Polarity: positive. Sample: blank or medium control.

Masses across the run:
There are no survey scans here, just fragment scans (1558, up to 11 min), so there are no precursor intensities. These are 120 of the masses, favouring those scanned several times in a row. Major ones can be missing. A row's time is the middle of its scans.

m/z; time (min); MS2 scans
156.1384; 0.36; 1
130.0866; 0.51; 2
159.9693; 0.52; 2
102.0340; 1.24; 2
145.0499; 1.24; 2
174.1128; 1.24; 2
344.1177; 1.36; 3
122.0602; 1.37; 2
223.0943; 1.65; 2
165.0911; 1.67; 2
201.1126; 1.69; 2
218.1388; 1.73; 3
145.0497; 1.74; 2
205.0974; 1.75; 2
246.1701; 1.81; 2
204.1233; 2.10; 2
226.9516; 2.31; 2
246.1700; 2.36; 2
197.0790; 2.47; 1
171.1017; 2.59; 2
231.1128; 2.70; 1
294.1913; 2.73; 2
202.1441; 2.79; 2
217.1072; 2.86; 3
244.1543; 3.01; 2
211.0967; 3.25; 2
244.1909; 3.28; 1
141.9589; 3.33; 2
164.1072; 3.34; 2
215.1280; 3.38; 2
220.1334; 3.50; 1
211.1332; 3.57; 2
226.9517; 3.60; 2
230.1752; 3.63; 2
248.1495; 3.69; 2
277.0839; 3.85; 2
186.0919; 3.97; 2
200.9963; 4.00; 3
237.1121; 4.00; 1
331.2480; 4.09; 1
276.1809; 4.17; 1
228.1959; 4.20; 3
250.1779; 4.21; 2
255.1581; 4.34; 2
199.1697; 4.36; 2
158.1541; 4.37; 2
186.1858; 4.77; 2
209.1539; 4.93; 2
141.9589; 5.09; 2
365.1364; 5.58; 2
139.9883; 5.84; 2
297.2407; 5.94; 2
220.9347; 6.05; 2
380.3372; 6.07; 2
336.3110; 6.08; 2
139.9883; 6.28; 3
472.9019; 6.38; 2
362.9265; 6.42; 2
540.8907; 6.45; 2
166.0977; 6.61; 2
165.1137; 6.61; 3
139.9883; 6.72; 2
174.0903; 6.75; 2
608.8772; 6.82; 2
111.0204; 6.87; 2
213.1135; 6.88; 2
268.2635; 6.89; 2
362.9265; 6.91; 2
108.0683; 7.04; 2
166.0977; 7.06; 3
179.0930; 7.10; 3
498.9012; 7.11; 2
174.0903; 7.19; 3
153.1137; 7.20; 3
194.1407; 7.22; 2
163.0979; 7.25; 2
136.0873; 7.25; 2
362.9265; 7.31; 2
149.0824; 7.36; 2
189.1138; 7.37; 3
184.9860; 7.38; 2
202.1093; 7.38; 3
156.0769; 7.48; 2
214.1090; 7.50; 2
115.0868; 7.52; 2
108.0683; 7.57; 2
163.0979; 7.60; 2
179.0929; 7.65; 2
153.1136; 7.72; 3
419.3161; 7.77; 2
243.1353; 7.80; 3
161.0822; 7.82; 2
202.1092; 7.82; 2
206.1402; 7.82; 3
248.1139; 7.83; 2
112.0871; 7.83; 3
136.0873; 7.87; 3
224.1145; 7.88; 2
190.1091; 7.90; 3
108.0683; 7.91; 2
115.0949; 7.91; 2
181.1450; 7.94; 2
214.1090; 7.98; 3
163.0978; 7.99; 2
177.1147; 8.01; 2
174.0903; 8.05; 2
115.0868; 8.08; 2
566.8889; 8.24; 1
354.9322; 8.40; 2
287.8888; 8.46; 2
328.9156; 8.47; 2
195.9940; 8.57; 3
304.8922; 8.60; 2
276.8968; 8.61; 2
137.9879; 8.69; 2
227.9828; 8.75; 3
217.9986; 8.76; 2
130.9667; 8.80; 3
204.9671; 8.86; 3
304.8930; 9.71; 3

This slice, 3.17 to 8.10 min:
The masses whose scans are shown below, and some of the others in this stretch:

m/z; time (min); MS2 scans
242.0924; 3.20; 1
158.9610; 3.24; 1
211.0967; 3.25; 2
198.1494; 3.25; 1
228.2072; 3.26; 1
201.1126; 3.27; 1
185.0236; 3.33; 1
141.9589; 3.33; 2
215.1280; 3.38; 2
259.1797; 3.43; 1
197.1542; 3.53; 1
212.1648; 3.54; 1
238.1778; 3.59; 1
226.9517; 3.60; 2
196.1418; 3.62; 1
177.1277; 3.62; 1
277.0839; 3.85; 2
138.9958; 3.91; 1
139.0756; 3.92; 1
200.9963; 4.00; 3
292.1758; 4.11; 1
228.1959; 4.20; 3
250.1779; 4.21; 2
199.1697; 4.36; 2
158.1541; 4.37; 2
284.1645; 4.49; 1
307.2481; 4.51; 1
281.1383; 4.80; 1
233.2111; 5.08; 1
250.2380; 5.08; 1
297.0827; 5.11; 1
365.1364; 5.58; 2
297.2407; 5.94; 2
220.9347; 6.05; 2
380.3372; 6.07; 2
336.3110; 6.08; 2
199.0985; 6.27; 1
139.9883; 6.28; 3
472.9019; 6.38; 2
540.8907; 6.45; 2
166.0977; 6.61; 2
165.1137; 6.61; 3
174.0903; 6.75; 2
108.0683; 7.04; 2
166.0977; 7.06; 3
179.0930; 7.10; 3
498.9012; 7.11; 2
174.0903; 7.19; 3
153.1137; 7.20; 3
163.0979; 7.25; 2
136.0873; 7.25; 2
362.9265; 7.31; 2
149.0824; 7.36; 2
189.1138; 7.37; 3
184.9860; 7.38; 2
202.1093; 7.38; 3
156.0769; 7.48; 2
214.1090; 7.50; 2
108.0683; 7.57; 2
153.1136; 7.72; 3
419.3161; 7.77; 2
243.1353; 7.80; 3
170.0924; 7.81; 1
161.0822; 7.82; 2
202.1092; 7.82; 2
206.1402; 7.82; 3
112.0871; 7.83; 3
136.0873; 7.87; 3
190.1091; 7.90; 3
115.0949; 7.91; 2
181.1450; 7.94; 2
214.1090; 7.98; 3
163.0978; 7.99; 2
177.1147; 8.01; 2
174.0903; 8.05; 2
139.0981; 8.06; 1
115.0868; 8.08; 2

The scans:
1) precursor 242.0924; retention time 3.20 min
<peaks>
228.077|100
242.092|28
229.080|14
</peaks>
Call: Tentative composition C13H12N3O2+.
Assigned peaks: m/z 228.077 C12H10N3O2+; m/z 242.092 C13H12N3O2+ (precursor)

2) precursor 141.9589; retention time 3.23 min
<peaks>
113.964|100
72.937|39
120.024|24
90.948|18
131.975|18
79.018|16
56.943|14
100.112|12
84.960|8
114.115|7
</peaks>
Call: Likely inorganic or metal-containing ion.

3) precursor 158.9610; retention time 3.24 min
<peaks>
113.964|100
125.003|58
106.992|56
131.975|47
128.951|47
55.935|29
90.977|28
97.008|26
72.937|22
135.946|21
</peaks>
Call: Likely inorganic or metal-containing ion.

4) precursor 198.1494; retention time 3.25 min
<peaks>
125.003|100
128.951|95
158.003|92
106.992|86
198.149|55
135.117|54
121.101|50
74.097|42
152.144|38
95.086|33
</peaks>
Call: The ion is C11H20NO2+. Another ion of the same compound would help confirm this.
Assigned peaks: m/z 74.097 C4H12N+; m/z 95.086 C7H11+; m/z 121.101 C9H13+; m/z 135.117 C10H15+; m/z 152.144 C10H18N+; m/z 198.149 C11H20NO2+ (precursor)

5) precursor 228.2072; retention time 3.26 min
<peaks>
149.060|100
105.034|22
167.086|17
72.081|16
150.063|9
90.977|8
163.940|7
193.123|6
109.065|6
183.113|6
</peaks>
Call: Tentative composition C12H26N3O+. This spectrum alone may not be enough to confirm it. Some main peaks are unassigned, so the spectrum may be mixed.

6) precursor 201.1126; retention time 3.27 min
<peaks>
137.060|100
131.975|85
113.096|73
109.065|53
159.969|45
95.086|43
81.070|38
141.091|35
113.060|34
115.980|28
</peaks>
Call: Precursor loses C2H4O2 to 141.091. Low-mass fragments fit 141.091 C8H13O2+, 113.096 C7H13O+, 113.060 C6H9O2+, 109.065 C7H9O+, 95.086 C7H11+, 81.070 C6H9+. Formula: undetermined. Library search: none.

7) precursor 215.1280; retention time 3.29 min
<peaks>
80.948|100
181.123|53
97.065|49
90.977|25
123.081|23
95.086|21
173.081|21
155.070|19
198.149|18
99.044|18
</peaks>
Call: Tentative composition C11H19O4+.

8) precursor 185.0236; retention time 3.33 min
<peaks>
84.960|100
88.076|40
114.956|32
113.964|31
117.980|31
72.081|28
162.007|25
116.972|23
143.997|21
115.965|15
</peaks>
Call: Likely inorganic or metal-containing ion. This scan alone may not settle the call.

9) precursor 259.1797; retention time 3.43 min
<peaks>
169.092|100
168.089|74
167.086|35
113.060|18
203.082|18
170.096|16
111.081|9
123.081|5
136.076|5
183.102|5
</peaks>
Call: Low-mass fragments fit 123.081 C8H11O+, 111.081 C7H11O+. Formula: undetermined. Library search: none.

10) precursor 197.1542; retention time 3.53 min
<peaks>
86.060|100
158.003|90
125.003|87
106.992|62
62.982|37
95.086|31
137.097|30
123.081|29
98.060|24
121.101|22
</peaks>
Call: The ion is C12H21O2+. Some main peaks are unassigned, so the spectrum may be mixed.

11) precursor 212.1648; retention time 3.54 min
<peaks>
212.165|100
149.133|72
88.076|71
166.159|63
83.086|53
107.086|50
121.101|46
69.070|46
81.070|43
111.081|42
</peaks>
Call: The ion is C12H22NO2+.
Assigned peaks: m/z 69.070 C5H9+; m/z 81.070 C6H9+; m/z 83.086 C6H11+; m/z 88.076 C4H10NO+; m/z 107.086 C8H11+; m/z 111.081 C7H11O+; m/z 121.101 C9H13+; m/z 149.133 C11H17+; m/z 166.159 C11H20N+; m/z 212.165 C12H22NO2+ (precursor)

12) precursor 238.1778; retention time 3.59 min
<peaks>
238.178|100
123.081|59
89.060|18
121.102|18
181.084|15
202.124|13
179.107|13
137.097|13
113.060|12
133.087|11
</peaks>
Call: The ion is C12H25NNaO2+. Another ion of the same compound would help confirm this.
Assigned peaks: m/z 113.060 C6H9O2+; m/z 121.102 C9H13+; m/z 123.081 C8H11O+; m/z 137.097 C9H13O+; m/z 238.178 C12H25NNaO2+ (precursor)

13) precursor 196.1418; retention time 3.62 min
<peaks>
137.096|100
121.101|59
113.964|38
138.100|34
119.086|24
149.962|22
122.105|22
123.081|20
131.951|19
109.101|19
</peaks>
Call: The ion is C12H19O2+. The selected precursor is its M+1 isotope peak.

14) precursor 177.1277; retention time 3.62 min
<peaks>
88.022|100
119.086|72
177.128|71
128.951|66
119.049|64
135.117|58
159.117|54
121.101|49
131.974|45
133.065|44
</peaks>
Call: Tentative composition C12H17O+.
Assigned peaks: m/z 119.049 C8H7O+; m/z 119.086 C9H11+; m/z 121.101 C9H13+; m/z 133.065 C9H9O+; m/z 135.117 C10H15+; m/z 159.117 C12H15+; m/z 177.128 C12H17O+ (precursor)

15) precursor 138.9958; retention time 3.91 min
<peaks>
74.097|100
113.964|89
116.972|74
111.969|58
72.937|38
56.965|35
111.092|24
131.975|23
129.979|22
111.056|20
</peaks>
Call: Likely inorganic or metal-containing ion.

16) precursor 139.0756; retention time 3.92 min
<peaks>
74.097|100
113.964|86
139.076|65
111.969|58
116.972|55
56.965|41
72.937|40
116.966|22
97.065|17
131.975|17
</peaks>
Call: Precursor loses C2H2O to 97.065. Low-mass fragments fit 97.065 C6H9O+, 74.097 C4H12N+. Formula: undetermined. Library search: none.

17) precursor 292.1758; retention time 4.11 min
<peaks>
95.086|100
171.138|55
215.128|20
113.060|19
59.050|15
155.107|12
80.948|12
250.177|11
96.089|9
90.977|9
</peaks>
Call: Ion C13H26NO6+, likely [M+NH4]+ of C13H22O6; structure open.
Ranked candidates for C13H22O6 [M+NH4]+: CC(=O)OC(C)CC(CC(C)OC(C)=O)OC(C)=O (in silico) (8%); 4,5-diacetyloxyheptan-3-yl acetate, CCC(OC(C)=O)C(OC(C)=O)C(CC)OC(C)=O (4%); (3,5-diacetyloxy-2,4-dimethylpentyl) acetate, CC(=O)OCC(C)C(OC(C)=O)C(C)COC(C)=O (4%); none of these (84%)
Assigned peaks: m/z 59.050 C3H7O+; m/z 95.086 C7H11+; m/z 113.060 C6H9O2+; m/z 155.107 C9H15O2+; m/z 171.138 C10H19O2+; m/z 215.128 C11H19O4+

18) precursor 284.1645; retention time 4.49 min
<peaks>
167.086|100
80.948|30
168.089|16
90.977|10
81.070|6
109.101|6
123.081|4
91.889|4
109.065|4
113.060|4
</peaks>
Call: The ion is C18H22NO2+. Class: Benzene and substituted derivatives.
Ranked candidates for C18H18O2 [M+NH4]+: benzhydryl 3-methylbut-2-enoate, CC(C)=CC(=O)OC(c1ccccc1)c1ccccc1 (15%); CC=C(C)C(=O)OC(c1ccccc1)c1ccccc1 (in silico) (4%); none of these (81%)
Assigned peaks: m/z 81.070 C6H9+; m/z 109.101 C8H13+; m/z 123.081 C8H11O+; m/z 167.086 C13H11+

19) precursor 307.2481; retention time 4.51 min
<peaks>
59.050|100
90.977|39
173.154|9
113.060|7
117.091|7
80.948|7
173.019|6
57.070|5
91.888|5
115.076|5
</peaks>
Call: Ion C16H35O5+, likely [M+H]+ of C16H34O5; structure open. Class: Organooxygen compounds. This scan alone may not settle the call.
Ranked candidates for C16H34O5 [M+H]+: CCCCOCC(C)OCC(C)OCC(C)OCC(C)O (27%); 2-[2-[2-(2-butoxypropoxy)propoxy]propoxy]propan-1-ol, CCCCOC(C)COC(C)COC(C)COC(C)CO (4%); 3-[3-[3-(3-butoxypropoxy)propoxy]propoxy]propan-1-ol, CCCCOCCCOCCCOCCCOCCCO (4%); 2-[2-[2-(2-butan-2-yloxypropoxy)propoxy]propoxy]propan-1-ol, CCC(C)OC(C)COC(C)COC(C)COC(C)CO (3%); CC(C)COC(C)COC(C)COC(C)COC(C)CO (3%); none of these (59%)
Assigned peaks: m/z 57.070 C4H9+; m/z 59.050 C3H7O+; m/z 113.060 C6H9O2+; m/z 115.076 C6H11O2+; m/z 117.091 C6H13O2+; m/z 173.154 C10H21O2+

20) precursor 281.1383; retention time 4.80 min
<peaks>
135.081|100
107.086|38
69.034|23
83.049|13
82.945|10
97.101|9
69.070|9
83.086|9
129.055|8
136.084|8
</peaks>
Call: The ion is C15H21O5+.
Ranked candidates for C15H22O6 [M+H-H2O]+: Cc1ccc(C2OC(CO)C(O)C(C(O)CO)O2)cc1C (27%); Cc1ccc(C2OCC(O)C(C(O)C(O)CO)O2)cc1C (9%); Cc1ccc(C2OCC(O)C(C(O)C(O)CO)O2)c(C)c1 (7%); none of these (57%)
Assigned peaks: m/z 69.034 C4H5O+; m/z 69.070 C5H9+; m/z 83.049 C5H7O+; m/z 83.086 C6H11+; m/z 97.101 C7H13+; m/z 107.086 C8H11+; m/z 129.055 C6H9O3+; m/z 135.081 C9H11O+

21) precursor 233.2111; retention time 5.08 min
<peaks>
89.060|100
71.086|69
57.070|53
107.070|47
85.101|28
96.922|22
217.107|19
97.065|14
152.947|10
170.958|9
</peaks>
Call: Tentatively 2-(2-nonoxyethoxy)ethanol, CCCCCCCCCOCCOCCO (C13H28O3, [M+H]+). Class: Organooxygen compounds.
Ranked candidates for C13H28O3 [M+H]+: 2-(2-nonoxyethoxy)ethanol, CCCCCCCCCOCCOCCO (56%); 2-[2-(7-methyloctoxy)ethoxy]ethanol, CC(C)CCCCCCOCCOCCO (4%); none of these (40%)
Assigned peaks: m/z 57.070 C4H9+; m/z 71.086 C5H11+; m/z 85.101 C6H13+; m/z 97.065 C6H9O+; m/z 107.070 C4H11O3+

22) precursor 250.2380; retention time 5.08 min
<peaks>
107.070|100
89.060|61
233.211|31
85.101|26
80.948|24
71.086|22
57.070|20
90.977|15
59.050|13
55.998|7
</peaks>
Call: Appears at about the same time as scan 21, and the two masses fit one molecule, C13H28O3, as [M+H]+ there and [M+NH4]+ here. So this ion is probably C13H32NO3+.
Ranked candidates for C13H28O3 [M+NH4]+: 2-(2-nonoxyethoxy)ethanol, CCCCCCCCCOCCOCCO (41%); 2-[2-(7-methyloctoxy)ethoxy]ethanol, CC(C)CCCCCCOCCOCCO (9%); 2-[2-(6-methyloctoxy)ethoxy]ethanol, CCC(C)CCCCCOCCOCCO (4%); none of these (46%)
Assigned peaks: m/z 57.070 C4H9+; m/z 59.050 C3H7O+; m/z 71.086 C5H11+; m/z 85.101 C6H13+; m/z 107.070 C4H11O3+; m/z 233.211 C13H29O3+

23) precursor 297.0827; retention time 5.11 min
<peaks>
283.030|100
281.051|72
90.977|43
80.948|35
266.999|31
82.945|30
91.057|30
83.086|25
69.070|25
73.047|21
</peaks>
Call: Low-mass fragments fit 83.086 C6H11+, 69.070 C5H9+. Formula: undetermined. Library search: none.

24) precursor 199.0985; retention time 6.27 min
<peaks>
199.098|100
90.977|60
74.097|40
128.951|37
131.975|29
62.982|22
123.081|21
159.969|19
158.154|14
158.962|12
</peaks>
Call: Low-mass fragments fit 123.081 C8H11O+. Formula: undetermined. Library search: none.

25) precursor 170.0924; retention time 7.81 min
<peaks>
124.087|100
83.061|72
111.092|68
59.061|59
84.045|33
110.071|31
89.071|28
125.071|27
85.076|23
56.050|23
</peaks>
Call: Ion C7H12N3O2+, likely [M+H]+ of C7H11N3O2; structure open.
Ranked candidates: 1-Methyl-L-histidine, Cn1cnc(CC(N)C(=O)O)c1 as [M+H]+ (6%); 3-methylhistidine, C[n+]1c[nH]cc1CC(N)C(=O)O as [M+H]+ (6%); 2-(1H-imidazol-5-ylmethylamino)propanoic acid, CC(NCc1cnc[nH]1)C(=O)O as [M+H]+ (4%); none of these (84%)
Assigned peaks: m/z 56.050 C3H6N+; m/z 59.061 C2H7N2+; m/z 83.061 C4H7N2+; m/z 84.045 C4H6NO+; m/z 85.076 C4H9N2+; m/z 89.071 C3H9N2O+; m/z 110.071 C5H8N3+; m/z 111.092 C6H11N2+; m/z 124.087 C6H10N3+; m/z 125.071 C6H9N2O+

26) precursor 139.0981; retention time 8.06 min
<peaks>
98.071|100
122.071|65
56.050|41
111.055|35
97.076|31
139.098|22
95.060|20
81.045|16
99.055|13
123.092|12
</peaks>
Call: The ion is C6H11N4+.
Assigned peaks: m/z 56.050 C3H6N+; m/z 81.045 C4H5N2+; m/z 95.060 C5H7N2+; m/z 97.076 C5H9N2+; m/z 98.071 C4H8N3+; m/z 122.071 C6H8N3+; m/z 139.098 C6H11N4+ (precursor)

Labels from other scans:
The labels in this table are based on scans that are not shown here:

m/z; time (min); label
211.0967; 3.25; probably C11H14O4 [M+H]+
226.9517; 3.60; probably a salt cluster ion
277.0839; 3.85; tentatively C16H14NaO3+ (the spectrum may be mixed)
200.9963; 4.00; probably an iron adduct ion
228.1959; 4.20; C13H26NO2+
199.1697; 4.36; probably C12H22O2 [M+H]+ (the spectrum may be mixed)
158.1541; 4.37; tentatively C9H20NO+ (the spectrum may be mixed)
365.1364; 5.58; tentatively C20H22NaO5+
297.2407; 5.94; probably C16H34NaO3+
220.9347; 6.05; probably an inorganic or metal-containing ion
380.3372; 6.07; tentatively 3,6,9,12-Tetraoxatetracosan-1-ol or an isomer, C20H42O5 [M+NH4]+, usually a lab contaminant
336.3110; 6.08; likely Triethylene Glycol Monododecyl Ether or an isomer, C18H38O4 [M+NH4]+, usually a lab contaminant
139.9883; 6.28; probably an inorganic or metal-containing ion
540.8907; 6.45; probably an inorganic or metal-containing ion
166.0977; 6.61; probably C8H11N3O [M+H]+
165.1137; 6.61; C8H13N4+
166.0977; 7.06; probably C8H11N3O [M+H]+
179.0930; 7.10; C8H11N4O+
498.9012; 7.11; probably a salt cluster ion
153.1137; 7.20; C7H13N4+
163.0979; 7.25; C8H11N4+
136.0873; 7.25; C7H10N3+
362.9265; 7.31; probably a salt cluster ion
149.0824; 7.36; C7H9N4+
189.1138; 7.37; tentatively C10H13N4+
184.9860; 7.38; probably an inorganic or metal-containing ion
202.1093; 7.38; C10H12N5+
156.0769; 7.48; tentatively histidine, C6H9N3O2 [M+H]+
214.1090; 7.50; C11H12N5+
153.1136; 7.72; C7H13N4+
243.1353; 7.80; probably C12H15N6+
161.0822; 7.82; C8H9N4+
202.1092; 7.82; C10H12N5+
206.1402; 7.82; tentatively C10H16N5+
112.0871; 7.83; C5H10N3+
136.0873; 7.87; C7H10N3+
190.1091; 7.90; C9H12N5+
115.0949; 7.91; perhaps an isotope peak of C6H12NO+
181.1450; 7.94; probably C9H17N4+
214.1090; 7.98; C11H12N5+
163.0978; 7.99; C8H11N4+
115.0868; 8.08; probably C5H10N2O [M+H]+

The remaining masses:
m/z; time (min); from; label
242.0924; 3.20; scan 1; tentatively C13H12N3O2+
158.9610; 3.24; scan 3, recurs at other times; probably an inorganic or metal-containing ion (perhaps background, or a peak's tail)
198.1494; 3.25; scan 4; probably C11H20NO2+
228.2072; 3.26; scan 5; tentatively C12H26N3O+ (the spectrum may be mixed)
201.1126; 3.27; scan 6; unknown
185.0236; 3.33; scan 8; probably an inorganic or metal-containing ion
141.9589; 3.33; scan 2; probably an inorganic or metal-containing ion
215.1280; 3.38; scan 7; tentatively C11H19O4+
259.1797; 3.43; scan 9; unknown
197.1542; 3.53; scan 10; probably C12H21O2+ (the spectrum may be mixed)
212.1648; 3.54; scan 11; C12H22NO2+
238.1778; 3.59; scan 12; probably C12H25NNaO2+
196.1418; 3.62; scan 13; perhaps an isotope peak of C12H19O2+
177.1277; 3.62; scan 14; tentatively C12H17O+
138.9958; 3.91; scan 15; probably an inorganic or metal-containing ion
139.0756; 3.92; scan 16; unknown
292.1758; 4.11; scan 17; probably C13H22O6 [M+NH4]+
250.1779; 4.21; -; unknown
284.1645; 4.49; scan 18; C18H22NO2+
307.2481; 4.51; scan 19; probably C16H34O5 [M+H]+
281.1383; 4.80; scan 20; C15H21O5+
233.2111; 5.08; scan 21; tentatively 2-(2-nonoxyethoxy)ethanol, C13H28O3 [M+H]+, usually a lab contaminant
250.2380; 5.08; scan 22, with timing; probably [M+NH4]+ of the molecule that gives 233.2111 (tentatively 2-(2-nonoxyethoxy)ethanol), usually a lab contaminant
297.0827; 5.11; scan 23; unknown
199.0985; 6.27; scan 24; unknown
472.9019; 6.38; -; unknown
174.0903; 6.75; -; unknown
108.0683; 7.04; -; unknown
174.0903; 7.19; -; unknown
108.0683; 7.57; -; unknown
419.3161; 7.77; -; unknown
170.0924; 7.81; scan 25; probably C7H11N3O2 [M+H]+
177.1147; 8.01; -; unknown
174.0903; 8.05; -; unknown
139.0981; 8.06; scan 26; C6H11N4+

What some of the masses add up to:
- At 5.08 min, 2 masses probably come from one molecule, tentatively 2-(2-nonoxyethoxy)ethanol (C13H28O3), usually a lab contaminant: 233.2111 [M+H]+ and 250.2380 [M+NH4]+.